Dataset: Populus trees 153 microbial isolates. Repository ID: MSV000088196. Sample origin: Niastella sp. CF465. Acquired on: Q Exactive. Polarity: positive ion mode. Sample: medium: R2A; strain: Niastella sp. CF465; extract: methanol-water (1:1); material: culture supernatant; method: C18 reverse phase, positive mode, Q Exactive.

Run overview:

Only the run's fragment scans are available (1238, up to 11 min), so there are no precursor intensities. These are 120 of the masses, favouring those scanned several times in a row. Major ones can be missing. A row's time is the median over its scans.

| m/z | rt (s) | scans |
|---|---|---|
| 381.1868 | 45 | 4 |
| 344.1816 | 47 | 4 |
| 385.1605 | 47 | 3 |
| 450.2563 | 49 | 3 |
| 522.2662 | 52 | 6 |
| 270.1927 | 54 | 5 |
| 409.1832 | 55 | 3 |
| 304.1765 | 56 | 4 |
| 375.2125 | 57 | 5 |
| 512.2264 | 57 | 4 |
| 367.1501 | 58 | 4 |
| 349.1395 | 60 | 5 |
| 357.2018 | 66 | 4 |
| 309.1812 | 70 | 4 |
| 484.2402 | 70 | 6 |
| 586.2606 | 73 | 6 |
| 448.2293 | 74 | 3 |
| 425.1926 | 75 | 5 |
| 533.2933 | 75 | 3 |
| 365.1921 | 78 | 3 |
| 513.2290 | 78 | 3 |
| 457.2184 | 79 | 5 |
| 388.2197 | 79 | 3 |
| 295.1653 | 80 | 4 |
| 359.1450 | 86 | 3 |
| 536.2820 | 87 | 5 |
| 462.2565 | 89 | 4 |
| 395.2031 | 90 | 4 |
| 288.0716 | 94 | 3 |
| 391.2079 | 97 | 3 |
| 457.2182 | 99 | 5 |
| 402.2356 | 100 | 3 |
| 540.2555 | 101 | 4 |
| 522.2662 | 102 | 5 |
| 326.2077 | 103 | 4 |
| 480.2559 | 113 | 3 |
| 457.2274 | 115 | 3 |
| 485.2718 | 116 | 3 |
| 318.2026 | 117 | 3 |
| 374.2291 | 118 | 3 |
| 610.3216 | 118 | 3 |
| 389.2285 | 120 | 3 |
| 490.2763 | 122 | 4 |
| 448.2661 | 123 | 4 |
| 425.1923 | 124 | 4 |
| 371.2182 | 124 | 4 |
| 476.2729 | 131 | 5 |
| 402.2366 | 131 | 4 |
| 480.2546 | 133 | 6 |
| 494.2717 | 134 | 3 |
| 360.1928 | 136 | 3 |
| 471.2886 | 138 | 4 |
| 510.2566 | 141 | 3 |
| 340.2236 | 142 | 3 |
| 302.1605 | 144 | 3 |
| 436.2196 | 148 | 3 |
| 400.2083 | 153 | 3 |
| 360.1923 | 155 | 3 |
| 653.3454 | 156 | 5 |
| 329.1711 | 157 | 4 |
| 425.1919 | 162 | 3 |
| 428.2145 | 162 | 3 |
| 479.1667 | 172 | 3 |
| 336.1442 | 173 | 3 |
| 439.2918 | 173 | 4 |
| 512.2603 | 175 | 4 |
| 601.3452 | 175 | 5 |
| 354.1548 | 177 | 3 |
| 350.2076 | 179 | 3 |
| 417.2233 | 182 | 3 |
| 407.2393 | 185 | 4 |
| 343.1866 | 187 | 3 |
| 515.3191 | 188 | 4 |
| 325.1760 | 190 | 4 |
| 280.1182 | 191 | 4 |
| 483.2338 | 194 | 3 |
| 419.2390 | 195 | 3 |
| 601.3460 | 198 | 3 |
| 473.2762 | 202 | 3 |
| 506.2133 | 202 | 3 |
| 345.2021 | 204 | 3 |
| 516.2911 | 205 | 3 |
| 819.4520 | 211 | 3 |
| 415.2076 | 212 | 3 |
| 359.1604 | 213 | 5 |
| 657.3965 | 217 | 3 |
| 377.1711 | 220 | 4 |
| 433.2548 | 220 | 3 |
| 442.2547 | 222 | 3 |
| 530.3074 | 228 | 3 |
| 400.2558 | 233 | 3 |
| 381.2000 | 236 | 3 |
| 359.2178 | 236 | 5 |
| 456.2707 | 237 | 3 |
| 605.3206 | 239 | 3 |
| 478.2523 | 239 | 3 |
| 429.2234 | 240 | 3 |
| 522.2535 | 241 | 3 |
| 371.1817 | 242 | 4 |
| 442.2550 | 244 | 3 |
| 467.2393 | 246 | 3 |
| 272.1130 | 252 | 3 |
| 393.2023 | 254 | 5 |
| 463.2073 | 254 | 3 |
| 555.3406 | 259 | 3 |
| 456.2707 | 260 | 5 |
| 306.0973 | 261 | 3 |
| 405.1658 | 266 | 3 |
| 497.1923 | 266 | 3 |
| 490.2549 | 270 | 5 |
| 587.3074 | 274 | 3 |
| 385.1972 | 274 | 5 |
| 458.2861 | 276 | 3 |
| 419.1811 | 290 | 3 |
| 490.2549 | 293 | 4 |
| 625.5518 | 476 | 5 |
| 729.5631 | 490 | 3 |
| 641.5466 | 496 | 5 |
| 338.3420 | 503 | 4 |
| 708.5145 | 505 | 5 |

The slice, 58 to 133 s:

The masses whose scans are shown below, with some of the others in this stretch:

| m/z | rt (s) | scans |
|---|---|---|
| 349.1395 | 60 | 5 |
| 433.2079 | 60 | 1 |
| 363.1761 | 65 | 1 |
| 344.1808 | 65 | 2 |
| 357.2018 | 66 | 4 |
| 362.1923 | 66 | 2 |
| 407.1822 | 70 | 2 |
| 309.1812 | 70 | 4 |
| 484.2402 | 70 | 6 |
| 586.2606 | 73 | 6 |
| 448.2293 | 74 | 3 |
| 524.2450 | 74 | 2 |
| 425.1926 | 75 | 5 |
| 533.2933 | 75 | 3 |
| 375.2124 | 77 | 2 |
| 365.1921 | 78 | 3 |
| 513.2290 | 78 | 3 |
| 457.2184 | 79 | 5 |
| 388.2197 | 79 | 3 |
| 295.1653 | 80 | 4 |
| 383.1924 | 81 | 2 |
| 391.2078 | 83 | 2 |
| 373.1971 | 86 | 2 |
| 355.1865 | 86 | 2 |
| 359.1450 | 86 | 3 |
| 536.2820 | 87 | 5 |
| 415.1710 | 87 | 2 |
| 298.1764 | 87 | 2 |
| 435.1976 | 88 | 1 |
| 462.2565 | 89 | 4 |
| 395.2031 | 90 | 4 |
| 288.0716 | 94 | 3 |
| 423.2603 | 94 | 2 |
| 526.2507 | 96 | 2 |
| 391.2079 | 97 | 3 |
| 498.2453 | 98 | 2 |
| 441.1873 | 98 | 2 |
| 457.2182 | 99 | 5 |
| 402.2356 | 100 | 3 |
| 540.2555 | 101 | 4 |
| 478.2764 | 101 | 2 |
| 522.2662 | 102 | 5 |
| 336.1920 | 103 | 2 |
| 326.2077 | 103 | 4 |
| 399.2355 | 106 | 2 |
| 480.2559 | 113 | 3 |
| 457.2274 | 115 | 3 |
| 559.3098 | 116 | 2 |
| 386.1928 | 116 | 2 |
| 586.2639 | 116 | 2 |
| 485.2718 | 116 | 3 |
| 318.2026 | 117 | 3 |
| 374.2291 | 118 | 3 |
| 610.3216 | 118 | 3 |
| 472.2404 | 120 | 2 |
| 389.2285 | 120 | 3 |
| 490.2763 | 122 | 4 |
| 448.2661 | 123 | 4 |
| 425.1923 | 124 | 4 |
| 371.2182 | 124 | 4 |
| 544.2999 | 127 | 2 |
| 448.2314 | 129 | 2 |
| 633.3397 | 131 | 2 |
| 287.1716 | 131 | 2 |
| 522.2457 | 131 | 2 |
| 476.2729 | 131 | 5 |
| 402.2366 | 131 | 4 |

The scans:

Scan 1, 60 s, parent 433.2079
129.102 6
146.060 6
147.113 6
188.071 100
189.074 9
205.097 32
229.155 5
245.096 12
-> C21H29N4O6+; most likely C21H28N4O6 as [M+H]+. No structure assigned.
Peaks: 245.096 = C18H13O+; 229.155 = C11H21N2O3+; 205.097 = C11H13N2O2+; 188.071 = C11H10NO2+; 147.113 = C6H15N2O2+; 146.060 = C9H8NO+

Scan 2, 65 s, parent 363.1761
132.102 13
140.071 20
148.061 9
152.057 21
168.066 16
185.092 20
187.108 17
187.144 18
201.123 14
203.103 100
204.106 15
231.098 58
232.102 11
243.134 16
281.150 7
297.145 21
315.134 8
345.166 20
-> Tentative composition C15H27N2O8+.
Peaks: 345.166 = C15H25N2O7+ (H2O lost); 297.145 = C14H21N2O5+; 281.150 = C14H21N2O4+; 243.134 = C11H19N2O4+; 231.098 = C9H15N2O5+; 203.103 = C8H15N2O4+; 201.123 = C9H17N2O3+; 187.144 = C9H19N2O2+; 187.108 = C8H15N2O3+; 185.092 = C8H13N2O3+; 168.066 = C8H10NO3+; 148.061 = C5H10NO4+; 140.071 = C7H10NO2+; 132.102 = C6H14NO2+

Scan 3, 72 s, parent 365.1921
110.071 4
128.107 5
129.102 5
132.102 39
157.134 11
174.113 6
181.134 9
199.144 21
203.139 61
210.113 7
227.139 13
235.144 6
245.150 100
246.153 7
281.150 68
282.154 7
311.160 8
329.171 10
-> C15H29N2O8+; most likely C15H28N2O8 as [M+H]+. No structure assigned.
Peaks: 329.171 = C15H25N2O6+ (2 H2O lost); 311.160 = C15H23N2O5+ (3 H2O lost); 281.150 = C14H21N2O4+; 245.150 = C11H21N2O4+; 235.144 = C13H19N2O2+; 227.139 = C11H19N2O3+; 203.139 = C9H19N2O3+; 199.144 = C10H19N2O2+; 181.134 = C10H17N2O+; 174.113 = C8H16NO3+; 157.134 = C8H17N2O+; 132.102 = C6H14NO2+; 128.107 = C7H14NO+

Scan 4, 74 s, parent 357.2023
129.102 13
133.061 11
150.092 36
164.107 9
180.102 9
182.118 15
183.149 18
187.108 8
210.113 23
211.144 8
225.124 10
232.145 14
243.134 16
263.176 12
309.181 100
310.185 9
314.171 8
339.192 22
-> Level 4: C17H29N2O6+.
Peaks: 339.192 = C17H27N2O5+ (H2O lost); 309.181 = C16H25N2O4+ (CH4O2 lost); 263.176 = C15H23N2O2+ (C2H6O4 lost); 243.134 = C11H19N2O4+; 225.124 = C11H17N2O3+; 211.144 = C11H19N2O2+; 210.113 = C11H16NO3+; 187.108 = C8H15N2O3+; 183.149 = C10H19N2O+; 182.118 = C10H16NO2+; 180.102 = C10H14NO2+; 164.107 = C10H14NO+; 150.092 = C9H12NO+; 133.061 = C4H9N2O3+

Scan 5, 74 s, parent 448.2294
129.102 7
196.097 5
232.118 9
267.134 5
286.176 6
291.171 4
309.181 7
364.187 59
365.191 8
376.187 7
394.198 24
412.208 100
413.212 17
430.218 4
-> C19H34N3O9+; most likely C19H33N3O9 as [M+H]+. No structure assigned.
Peaks: 430.218 = C19H32N3O8+ (H2O lost); 412.208 = C19H30N3O7+ (2 H2O lost); 394.198 = C19H28N3O6+ (3 H2O lost); 376.187 = C19H26N3O5+; 364.187 = C18H26N3O5+; 309.181 = C16H25N2O4+; 291.171 = C16H23N2O3+; 286.176 = C13H24N3O4+; 267.134 = C13H19N2O4+; 232.118 = C10H18NO5+; 196.097 = C10H14NO3+

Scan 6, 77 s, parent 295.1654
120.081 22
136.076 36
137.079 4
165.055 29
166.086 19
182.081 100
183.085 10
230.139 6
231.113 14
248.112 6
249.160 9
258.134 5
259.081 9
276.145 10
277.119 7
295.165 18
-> C15H23N2O4+; most likely C15H22N2O4 as [M+H]+. No structure assigned. Likely class: Carboxylic acids and derivatives.
Peaks: 295.165 = precursor; 249.160 = C14H21N2O2+ (CH2O2 lost); 231.113 = C13H15N2O2+; 230.139 = C11H20NO4+ (C4H3N lost); 182.081 = C9H12NO3+; 166.086 = C9H12NO2+; 165.055 = C9H9O3+; 136.076 = C8H10NO+
Structure candidates for C15H22N2O4 [M+H]+, most likely first: H-Leu-Tyr-OH, CC(C)CC(N)C(=O)NC(Cc1ccc(O)cc1)C(=O)O, p=8%; Ile-Tyr, CCC(C)C(N)C(=O)NC(Cc1ccc(O)cc1)C(=O)O, p=7%; 2-(6-aminohexanoylamino)-3-(4-hydroxyphenyl)propanoic acid, NCCCCCC(=O)NC(Cc1ccc(O)cc1)C(=O)O, p=5%; none of these, p=80%

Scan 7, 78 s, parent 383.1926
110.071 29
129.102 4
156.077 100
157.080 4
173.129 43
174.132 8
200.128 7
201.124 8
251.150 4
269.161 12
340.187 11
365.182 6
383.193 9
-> C17H27N4O6+; most likely C17H26N4O6 as [M+H]+. No structure assigned.
Peaks: 383.193 = precursor; 365.182 = C17H25N4O5+ (H2O lost); 340.187 = C16H26N3O5+ (HNCO lost); 269.161 = C12H21N4O3+; 251.150 = C12H19N4O2+; 201.124 = C9H17N2O3+; 200.128 = C10H18NO3+; 173.129 = C8H17N2O2+; 156.077 = C6H10N3O2+; 110.071 = C5H8N3+
Structure candidates for C17H26N4O6 [M+H]+, most likely first: CC(C)CC(NC(=O)CCCC(=O)O)C(=O)NC(Cc1cnc[nH]1)C(=O)O (in silico), p=14%; none of these, p=86%

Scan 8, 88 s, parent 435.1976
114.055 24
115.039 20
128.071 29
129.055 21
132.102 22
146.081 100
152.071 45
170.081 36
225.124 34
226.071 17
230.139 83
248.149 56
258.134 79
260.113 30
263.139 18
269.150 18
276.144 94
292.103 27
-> Ion C18H31N2O10+; neutral C18H30N2O10, RDBE 5; structure open.
Peaks: 292.103 = C11H18NO8+; 276.144 = C12H22NO6+; 269.150 = C13H21N2O4+; 260.113 = C11H18NO6+; 258.134 = C12H20NO5+; 248.149 = C11H22NO5+; 230.139 = C11H20NO4+; 226.071 = C10H12NO5+; 225.124 = C11H17N2O3+; 170.081 = C8H12NO3+; 152.071 = C8H10NO2+; 146.081 = C6H12NO3+; 132.102 = C6H14NO2+; 129.055 = C6H9O3+; 128.071 = C6H10NO2+; 115.039 = C5H7O3+; 114.055 = C5H8NO2+

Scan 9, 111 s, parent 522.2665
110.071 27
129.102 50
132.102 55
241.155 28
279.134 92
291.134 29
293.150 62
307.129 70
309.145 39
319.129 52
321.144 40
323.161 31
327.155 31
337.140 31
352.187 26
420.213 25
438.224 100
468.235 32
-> Mass differences fit 3 H2O to 468.235. Fragments with one fitting formula: 132.102 C6H14NO2+, 110.071 C5H8N3+.

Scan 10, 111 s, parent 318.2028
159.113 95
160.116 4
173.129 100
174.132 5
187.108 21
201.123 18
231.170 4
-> C14H28N3O5+; most likely C14H27N3O5 as [M+H]+. No structure assigned.
Peaks: 231.170 = C11H23N2O3+ (C3H5NO2 lost); 201.123 = C9H17N2O3+; 187.108 = C8H15N2O3+; 173.129 = C8H17N2O2+; 159.113 = C7H15N2O2+
Structure candidates for C14H27N3O5 [M+H]+, most likely first: Ser-Val-Leu, CC(C)CC(NC(=O)C(NC(=O)C(N)CO)C(C)C)C(=O)O, p=25%; Ser-Val-Ile, CCC(C)C(NC(=O)C(NC(=O)C(N)CO)C(C)C)C(=O)O, p=12%; none of these, p=63%

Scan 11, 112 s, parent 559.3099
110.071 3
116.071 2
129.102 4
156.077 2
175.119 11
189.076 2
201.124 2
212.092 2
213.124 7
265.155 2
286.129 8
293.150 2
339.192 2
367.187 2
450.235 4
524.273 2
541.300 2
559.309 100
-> Mass differences fit H2O to 541.300, H2O + NH3 to 524.273. Fragments with one fitting formula: 156.077 C6H10N3O2+, 116.071 C5H10NO2+, 110.071 C5H8N3+. Formula candidates: C24H43N6O9+, score 0.25.

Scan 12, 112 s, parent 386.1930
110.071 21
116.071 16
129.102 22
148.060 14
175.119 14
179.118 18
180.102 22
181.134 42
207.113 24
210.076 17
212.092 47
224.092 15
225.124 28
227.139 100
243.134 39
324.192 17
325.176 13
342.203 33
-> C17H28N3O7+; most likely C17H27N3O7 as [M+H]+. No structure assigned.
Peaks: 342.203 = C16H28N3O5+ (CO2 lost); 325.176 = C16H25N2O5+ (CH3NO2 lost); 324.192 = C16H26N3O4+ (CH2O3 lost); 243.134 = C11H19N2O4+; 227.139 = C11H19N2O3+; 225.124 = C11H17N2O3+; 224.092 = C11H14NO4+; 212.092 = C10H14NO4+; 210.076 = C10H12NO4+; 207.113 = C11H15N2O2+; 181.134 = C10H17N2O+; 180.102 = C10H14NO2+; 179.118 = C10H15N2O+; 148.060 = C5H10NO4+; 116.071 = C5H10NO2+; 110.071 = C5H8N3+

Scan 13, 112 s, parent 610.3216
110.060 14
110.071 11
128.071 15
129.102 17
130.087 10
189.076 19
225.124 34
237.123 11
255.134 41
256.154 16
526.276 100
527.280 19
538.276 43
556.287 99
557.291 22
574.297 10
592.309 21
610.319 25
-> Fragments with one fitting formula: 130.087 C6H12NO2+, 128.071 C6H10NO2+, 110.071 C5H8N3+, 110.060 C6H8NO+.

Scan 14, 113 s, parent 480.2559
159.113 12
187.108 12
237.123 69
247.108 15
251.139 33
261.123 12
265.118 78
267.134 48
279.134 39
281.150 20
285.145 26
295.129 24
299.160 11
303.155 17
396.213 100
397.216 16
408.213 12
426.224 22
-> Mass differences fit 3 H2O to 426.224. Fragments with one fitting formula: 159.113 C7H15N2O2+.

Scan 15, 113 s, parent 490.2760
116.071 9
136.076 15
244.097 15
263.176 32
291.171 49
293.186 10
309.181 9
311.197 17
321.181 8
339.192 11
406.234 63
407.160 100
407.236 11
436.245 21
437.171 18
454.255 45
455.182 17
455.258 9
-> Tentative composition C22H40N3O9+. A better scan would help confirm this.
Peaks: 454.255 = C22H36N3O7+ (2 H2O lost); 436.245 = C22H34N3O6+ (3 H2O lost); 406.234 = C21H32N3O5+; 339.192 = C17H27N2O5+; 311.197 = C16H27N2O4+; 309.181 = C16H25N2O4+; 293.186 = C16H25N2O3+; 263.176 = C15H23N2O2+; 244.097 = C14H14NO3+; 136.076 = C8H10NO+; 116.071 = C5H10NO2+

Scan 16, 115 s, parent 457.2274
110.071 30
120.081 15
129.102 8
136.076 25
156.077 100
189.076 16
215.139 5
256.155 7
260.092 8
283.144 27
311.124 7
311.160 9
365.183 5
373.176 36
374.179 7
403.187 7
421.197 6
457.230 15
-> Fragments with one fitting formula: 156.077 C6H10N3O2+, 136.076 C8H10NO+, 110.071 C5H8N3+.

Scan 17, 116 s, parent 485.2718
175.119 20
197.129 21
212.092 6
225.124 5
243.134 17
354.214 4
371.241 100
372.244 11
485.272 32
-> No annotation.

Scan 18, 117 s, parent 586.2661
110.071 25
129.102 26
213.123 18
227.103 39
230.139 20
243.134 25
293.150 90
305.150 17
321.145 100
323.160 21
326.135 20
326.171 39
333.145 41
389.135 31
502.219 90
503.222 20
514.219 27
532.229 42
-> Fragments with one fitting formula: 110.071 C5H8N3+.

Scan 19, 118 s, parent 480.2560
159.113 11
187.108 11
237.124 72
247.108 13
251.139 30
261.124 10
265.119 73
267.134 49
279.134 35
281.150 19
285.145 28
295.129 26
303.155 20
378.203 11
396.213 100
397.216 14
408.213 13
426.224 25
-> C20H38N3O10+; most likely C20H37N3O10 as [M+H]+. No structure assigned. A better scan would help confirm this.
Peaks: 426.224 = C20H32N3O7+ (3 H2O lost); 408.213 = C20H30N3O6+; 396.213 = C19H30N3O6+; 378.203 = C19H28N3O5+; 303.155 = C13H23N2O6+; 285.145 = C13H21N2O5+; 261.124 = C14H17N2O3+; 251.139 = C13H19N2O3+; 247.108 = C13H15N2O3+; 237.124 = C12H17N2O3+; 187.108 = C8H15N2O3+; 159.113 = C7H15N2O2+

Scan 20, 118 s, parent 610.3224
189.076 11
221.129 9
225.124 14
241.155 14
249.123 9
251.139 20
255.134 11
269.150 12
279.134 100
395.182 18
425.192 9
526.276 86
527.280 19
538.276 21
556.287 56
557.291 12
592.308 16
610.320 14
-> No annotation.

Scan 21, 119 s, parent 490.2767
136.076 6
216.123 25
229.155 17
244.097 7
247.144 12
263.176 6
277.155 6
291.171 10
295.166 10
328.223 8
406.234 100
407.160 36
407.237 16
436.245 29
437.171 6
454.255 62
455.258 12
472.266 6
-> C22H40N3O9+; most likely C22H39N3O9 as [M+H]+. No structure assigned.
Peaks: 472.266 = C22H38N3O8+ (H2O lost); 454.255 = C22H36N3O7+ (2 H2O lost); 436.245 = C22H34N3O6+ (3 H2O lost); 406.234 = C21H32N3O5+; 328.223 = C16H30N3O4+; 295.166 = C15H23N2O4+; 263.176 = C15H23N2O2+; 247.144 = C14H19N2O2+; 244.097 = C14H14NO3+; 229.155 = C11H21N2O3+; 216.123 = C10H18NO4+; 136.076 = C8H10NO+

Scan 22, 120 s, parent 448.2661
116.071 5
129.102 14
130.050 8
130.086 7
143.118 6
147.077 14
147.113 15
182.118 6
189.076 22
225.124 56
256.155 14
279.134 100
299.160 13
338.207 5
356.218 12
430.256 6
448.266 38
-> C20H38N3O8+; most likely C20H37N3O8 as [M+H]+. No structure assigned.
Peaks: 448.266 = precursor; 430.256 = C20H36N3O7+ (H2O lost); 356.218 = C17H30N3O5+ (C3H8O3 lost); 338.207 = C17H28N3O4+; 299.160 = C14H23N2O5+; 256.155 = C13H22NO4+; 225.124 = C11H17N2O3+; 189.076 = C8H13O5+; 182.118 = C10H16NO2+; 147.113 = C6H15N2O2+; 147.077 = C5H11N2O3+; 143.118 = C7H15N2O+; 130.086 = C6H12NO2+; 130.050 = C5H8NO3+; 116.071 = C5H10NO2+

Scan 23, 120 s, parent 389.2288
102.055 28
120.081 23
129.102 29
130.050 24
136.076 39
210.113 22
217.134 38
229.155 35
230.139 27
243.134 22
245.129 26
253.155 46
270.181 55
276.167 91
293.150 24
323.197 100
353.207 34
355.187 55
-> C18H33N2O7+; most likely C18H32N2O7 as [M+H]+. No structure assigned. A better scan would help confirm this.
Peaks: 355.187 = C17H27N2O6+; 353.207 = C18H29N2O5+ (2 H2O lost); 323.197 = C17H27N2O4+; 293.150 = C15H21N2O4+; 253.155 = C13H21N2O3+; 243.134 = C11H19N2O4+; 230.139 = C11H20NO4+; 229.155 = C11H21N2O3+; 210.113 = C11H16NO3+; 136.076 = C8H10NO+; 130.050 = C5H8NO3+; 102.055 = C4H8NO2+

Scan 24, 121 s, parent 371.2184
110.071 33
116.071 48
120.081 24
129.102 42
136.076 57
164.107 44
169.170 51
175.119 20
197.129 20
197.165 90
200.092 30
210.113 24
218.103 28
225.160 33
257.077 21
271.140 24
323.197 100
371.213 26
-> Comes out with scan 23, and the two masses fit one molecule, C18H32N2O7, as [M+H]+ there and [M+H-H2O]+ here. That would make the ion C18H31N2O6+.
Peaks: 323.197 = C17H27N2O4+ (CH4O2 lost); 257.077 = C10H13N2O6+; 225.160 = C12H21N2O2+; 218.103 = C9H16NO5+; 210.113 = C11H16NO3+; 200.092 = C9H14NO4+; 197.165 = C11H21N2O+; 197.129 = C10H17N2O2+; 169.170 = C10H21N2+; 164.107 = C10H14NO+; 136.076 = C8H10NO+; 116.071 = C5H10NO2+

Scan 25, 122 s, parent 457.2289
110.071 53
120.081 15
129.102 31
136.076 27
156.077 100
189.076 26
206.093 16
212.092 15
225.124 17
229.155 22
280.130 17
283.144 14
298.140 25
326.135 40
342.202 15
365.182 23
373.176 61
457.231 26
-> Tentative composition C20H33N4O8+. This ion alone may not settle the call.
Peaks: 457.231 = precursor; 365.182 = C17H25N4O5+ (C3H8O3 lost); 342.202 = C16H28N3O5+; 326.135 = C14H20N3O6+; 298.140 = C13H20N3O5+; 283.144 = C17H19N2O2+; 280.130 = C13H18N3O4+; 229.155 = C11H21N2O3+; 225.124 = C11H17N2O3+; 212.092 = C10H14NO4+; 206.093 = C10H12N3O2+; 189.076 = C8H13O5+; 156.077 = C6H10N3O2+; 136.076 = C8H10NO+; 110.071 = C5H8N3+

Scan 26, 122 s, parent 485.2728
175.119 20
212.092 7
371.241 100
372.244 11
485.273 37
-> Tentative composition C21H37N6O7+.
Peaks: 485.273 = precursor; 371.241 = C16H31N6O4+; 212.092 = C10H14NO4+; 175.119 = C6H15N4O2+

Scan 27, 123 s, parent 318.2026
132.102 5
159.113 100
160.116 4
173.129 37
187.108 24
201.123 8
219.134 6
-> C14H28N3O5+; most likely C14H27N3O5 as [M+H]+. No structure assigned.
Peaks: 219.134 = C9H19N2O4+ (C5H9NO lost); 201.123 = C9H17N2O3+; 187.108 = C8H15N2O3+; 173.129 = C8H17N2O2+; 159.113 = C7H15N2O2+; 132.102 = C6H14NO2+
Structure candidates for C14H27N3O5 [M+H]+, most likely first: Ser-Val-Leu, CC(C)CC(NC(=O)C(NC(=O)C(N)CO)C(C)C)C(=O)O, p=25%; Ser-Val-Ile, CCC(C)C(NC(=O)C(NC(=O)C(N)CO)C(C)C)C(=O)O, p=12%; none of these, p=63%

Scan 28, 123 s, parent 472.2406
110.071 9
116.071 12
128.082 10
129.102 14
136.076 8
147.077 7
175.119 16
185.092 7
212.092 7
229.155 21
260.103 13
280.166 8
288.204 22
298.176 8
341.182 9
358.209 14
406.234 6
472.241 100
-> Tentative composition C20H34N5O8+.
Peaks: 472.241 = precursor; 358.209 = C15H28N5O5+; 341.182 = C15H25N4O5+; 298.176 = C14H24N3O4+; 288.204 = C12H26N5O3+; 280.166 = C14H22N3O3+; 229.155 = C11H21N2O3+; 212.092 = C10H14NO4+; 185.092 = C8H13N2O3+; 175.119 = C6H15N4O2+; 147.077 = C5H11N2O3+; 136.076 = C8H10NO+; 128.082 = C5H10N3O+; 116.071 = C5H10NO2+; 110.071 = C5H8N3+

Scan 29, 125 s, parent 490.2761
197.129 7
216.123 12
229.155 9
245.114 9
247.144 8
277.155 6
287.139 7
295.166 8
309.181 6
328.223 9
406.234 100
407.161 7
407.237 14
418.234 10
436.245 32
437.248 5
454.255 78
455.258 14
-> Tentative composition C22H40N3O9+.
Peaks: 454.255 = C22H36N3O7+ (2 H2O lost); 436.245 = C22H34N3O6+ (3 H2O lost); 418.234 = C22H32N3O5+; 406.234 = C21H32N3O5+; 328.223 = C16H30N3O4+; 309.181 = C16H25N2O4+; 295.166 = C15H23N2O4+; 247.144 = C14H19N2O2+; 245.114 = C10H17N2O5+; 229.155 = C11H21N2O3+; 216.123 = C10H18NO4+; 197.129 = C10H17N2O2+

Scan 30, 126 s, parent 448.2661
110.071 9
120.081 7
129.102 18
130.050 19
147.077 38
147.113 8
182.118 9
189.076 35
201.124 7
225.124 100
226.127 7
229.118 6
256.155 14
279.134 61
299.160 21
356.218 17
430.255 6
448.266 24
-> C20H38N3O8+; most likely C20H37N3O8 as [M+H]+. No structure assigned.
Peaks: 448.266 = precursor; 430.255 = C20H36N3O7+ (H2O lost); 356.218 = C17H30N3O5+ (C3H8O3 lost); 299.160 = C14H23N2O5+; 256.155 = C13H22NO4+; 229.118 = C10H17N2O4+; 225.124 = C11H17N2O3+; 201.124 = C9H17N2O3+; 189.076 = C8H13O5+; 182.118 = C10H16NO2+; 147.113 = C6H15N2O2+; 147.077 = C5H11N2O3+; 130.050 = C5H8NO3+; 110.071 = C5H8N3+

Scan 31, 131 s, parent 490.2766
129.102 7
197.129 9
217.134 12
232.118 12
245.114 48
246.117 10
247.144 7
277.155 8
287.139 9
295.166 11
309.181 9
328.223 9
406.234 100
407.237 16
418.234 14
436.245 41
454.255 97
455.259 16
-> Tentative composition C22H40N3O9+. A better scan would help confirm this.
Peaks: 454.255 = C22H36N3O7+ (2 H2O lost); 436.245 = C22H34N3O6+ (3 H2O lost); 418.234 = C22H32N3O5+; 406.234 = C21H32N3O5+; 328.223 = C16H30N3O4+; 309.181 = C16H25N2O4+; 295.166 = C15H23N2O4+; 247.144 = C14H19N2O2+; 245.114 = C10H17N2O5+; 232.118 = C10H18NO5+; 217.134 = C13H17N2O+; 197.129 = C10H17N2O2+

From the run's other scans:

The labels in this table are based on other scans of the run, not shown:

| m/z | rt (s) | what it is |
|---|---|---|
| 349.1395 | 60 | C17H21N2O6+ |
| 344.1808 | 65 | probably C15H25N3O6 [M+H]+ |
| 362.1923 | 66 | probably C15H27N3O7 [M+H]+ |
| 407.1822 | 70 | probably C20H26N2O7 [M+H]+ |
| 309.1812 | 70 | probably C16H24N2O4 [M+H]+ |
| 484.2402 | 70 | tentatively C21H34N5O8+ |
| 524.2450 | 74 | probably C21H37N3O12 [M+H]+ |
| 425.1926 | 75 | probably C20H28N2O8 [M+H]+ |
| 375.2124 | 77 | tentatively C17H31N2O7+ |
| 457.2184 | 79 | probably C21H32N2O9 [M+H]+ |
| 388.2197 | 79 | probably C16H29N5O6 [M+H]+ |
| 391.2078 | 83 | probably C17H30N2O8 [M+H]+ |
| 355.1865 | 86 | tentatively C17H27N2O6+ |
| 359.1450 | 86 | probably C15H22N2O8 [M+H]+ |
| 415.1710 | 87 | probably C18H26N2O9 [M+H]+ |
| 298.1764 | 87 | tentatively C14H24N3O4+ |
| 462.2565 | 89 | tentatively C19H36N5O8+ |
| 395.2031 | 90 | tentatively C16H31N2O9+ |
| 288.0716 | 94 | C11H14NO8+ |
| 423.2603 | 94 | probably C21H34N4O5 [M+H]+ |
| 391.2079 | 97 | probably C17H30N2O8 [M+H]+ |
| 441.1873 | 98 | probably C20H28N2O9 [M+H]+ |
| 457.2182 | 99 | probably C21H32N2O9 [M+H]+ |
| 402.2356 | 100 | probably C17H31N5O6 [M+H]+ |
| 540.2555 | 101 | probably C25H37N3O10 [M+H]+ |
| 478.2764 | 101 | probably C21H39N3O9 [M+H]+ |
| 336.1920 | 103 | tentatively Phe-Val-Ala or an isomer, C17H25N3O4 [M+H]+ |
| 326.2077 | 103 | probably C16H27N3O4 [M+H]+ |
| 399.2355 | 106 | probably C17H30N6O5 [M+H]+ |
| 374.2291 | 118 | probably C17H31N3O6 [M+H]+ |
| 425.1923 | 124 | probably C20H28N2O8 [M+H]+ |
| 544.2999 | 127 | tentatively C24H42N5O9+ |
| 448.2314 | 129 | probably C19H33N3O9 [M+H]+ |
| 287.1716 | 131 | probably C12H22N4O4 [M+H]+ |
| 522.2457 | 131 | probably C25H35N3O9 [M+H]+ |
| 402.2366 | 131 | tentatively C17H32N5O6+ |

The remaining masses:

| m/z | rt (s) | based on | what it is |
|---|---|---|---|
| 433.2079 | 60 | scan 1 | probably C21H28N4O6 [M+H]+ |
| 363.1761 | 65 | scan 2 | tentatively C15H27N2O8+ |
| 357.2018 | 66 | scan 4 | C17H29N2O6+ |
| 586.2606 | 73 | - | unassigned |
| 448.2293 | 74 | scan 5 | probably C19H33N3O9 [M+H]+ |
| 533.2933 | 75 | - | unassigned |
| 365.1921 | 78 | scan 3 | probably C15H28N2O8 [M+H]+ |
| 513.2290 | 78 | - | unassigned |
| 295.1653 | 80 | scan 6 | probably C15H22N2O4 [M+H]+ |
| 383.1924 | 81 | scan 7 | probably C17H26N4O6 [M+H]+ |
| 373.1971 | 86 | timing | probably [M+H-H2O]+ of the molecule that gives 391.2078 (C17H30N2O8) |
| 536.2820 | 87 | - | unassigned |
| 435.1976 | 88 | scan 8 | C18H31N2O10+ |
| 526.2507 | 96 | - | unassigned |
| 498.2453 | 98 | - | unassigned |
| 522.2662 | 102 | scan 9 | unassigned |
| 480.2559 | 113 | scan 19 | probably C20H37N3O10 [M+H]+ |
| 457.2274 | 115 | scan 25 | tentatively C20H33N4O8+ |
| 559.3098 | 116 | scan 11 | unassigned |
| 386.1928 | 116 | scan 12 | probably C17H27N3O7 [M+H]+ |
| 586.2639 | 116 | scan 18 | unassigned |
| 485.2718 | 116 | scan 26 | tentatively C21H37N6O7+ |
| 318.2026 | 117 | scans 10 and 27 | probably C14H27N3O5 [M+H]+ |
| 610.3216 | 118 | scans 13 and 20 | unassigned |
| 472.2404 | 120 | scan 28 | tentatively C20H34N5O8+ |
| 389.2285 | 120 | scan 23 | probably C18H32N2O7 [M+H]+ |
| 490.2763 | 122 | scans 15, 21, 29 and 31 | probably C22H39N3O9 [M+H]+ |
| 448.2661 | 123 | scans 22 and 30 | probably C20H37N3O8 [M+H]+ |
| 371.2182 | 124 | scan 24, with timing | probably [M+H-H2O]+ of the molecule that gives 389.2285 (C18H32N2O7) |
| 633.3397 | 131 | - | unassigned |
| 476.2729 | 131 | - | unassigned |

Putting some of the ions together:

- At 83 s, 2 masses probably come from one molecule, C17H30N2O8: 391.2078 [M+H]+ and 373.1971 [M+H-H2O]+.
- At 120 s, 2 masses probably come from one molecule, C18H32N2O7: 389.2285 [M+H]+ and 371.2182 [M+H-H2O]+.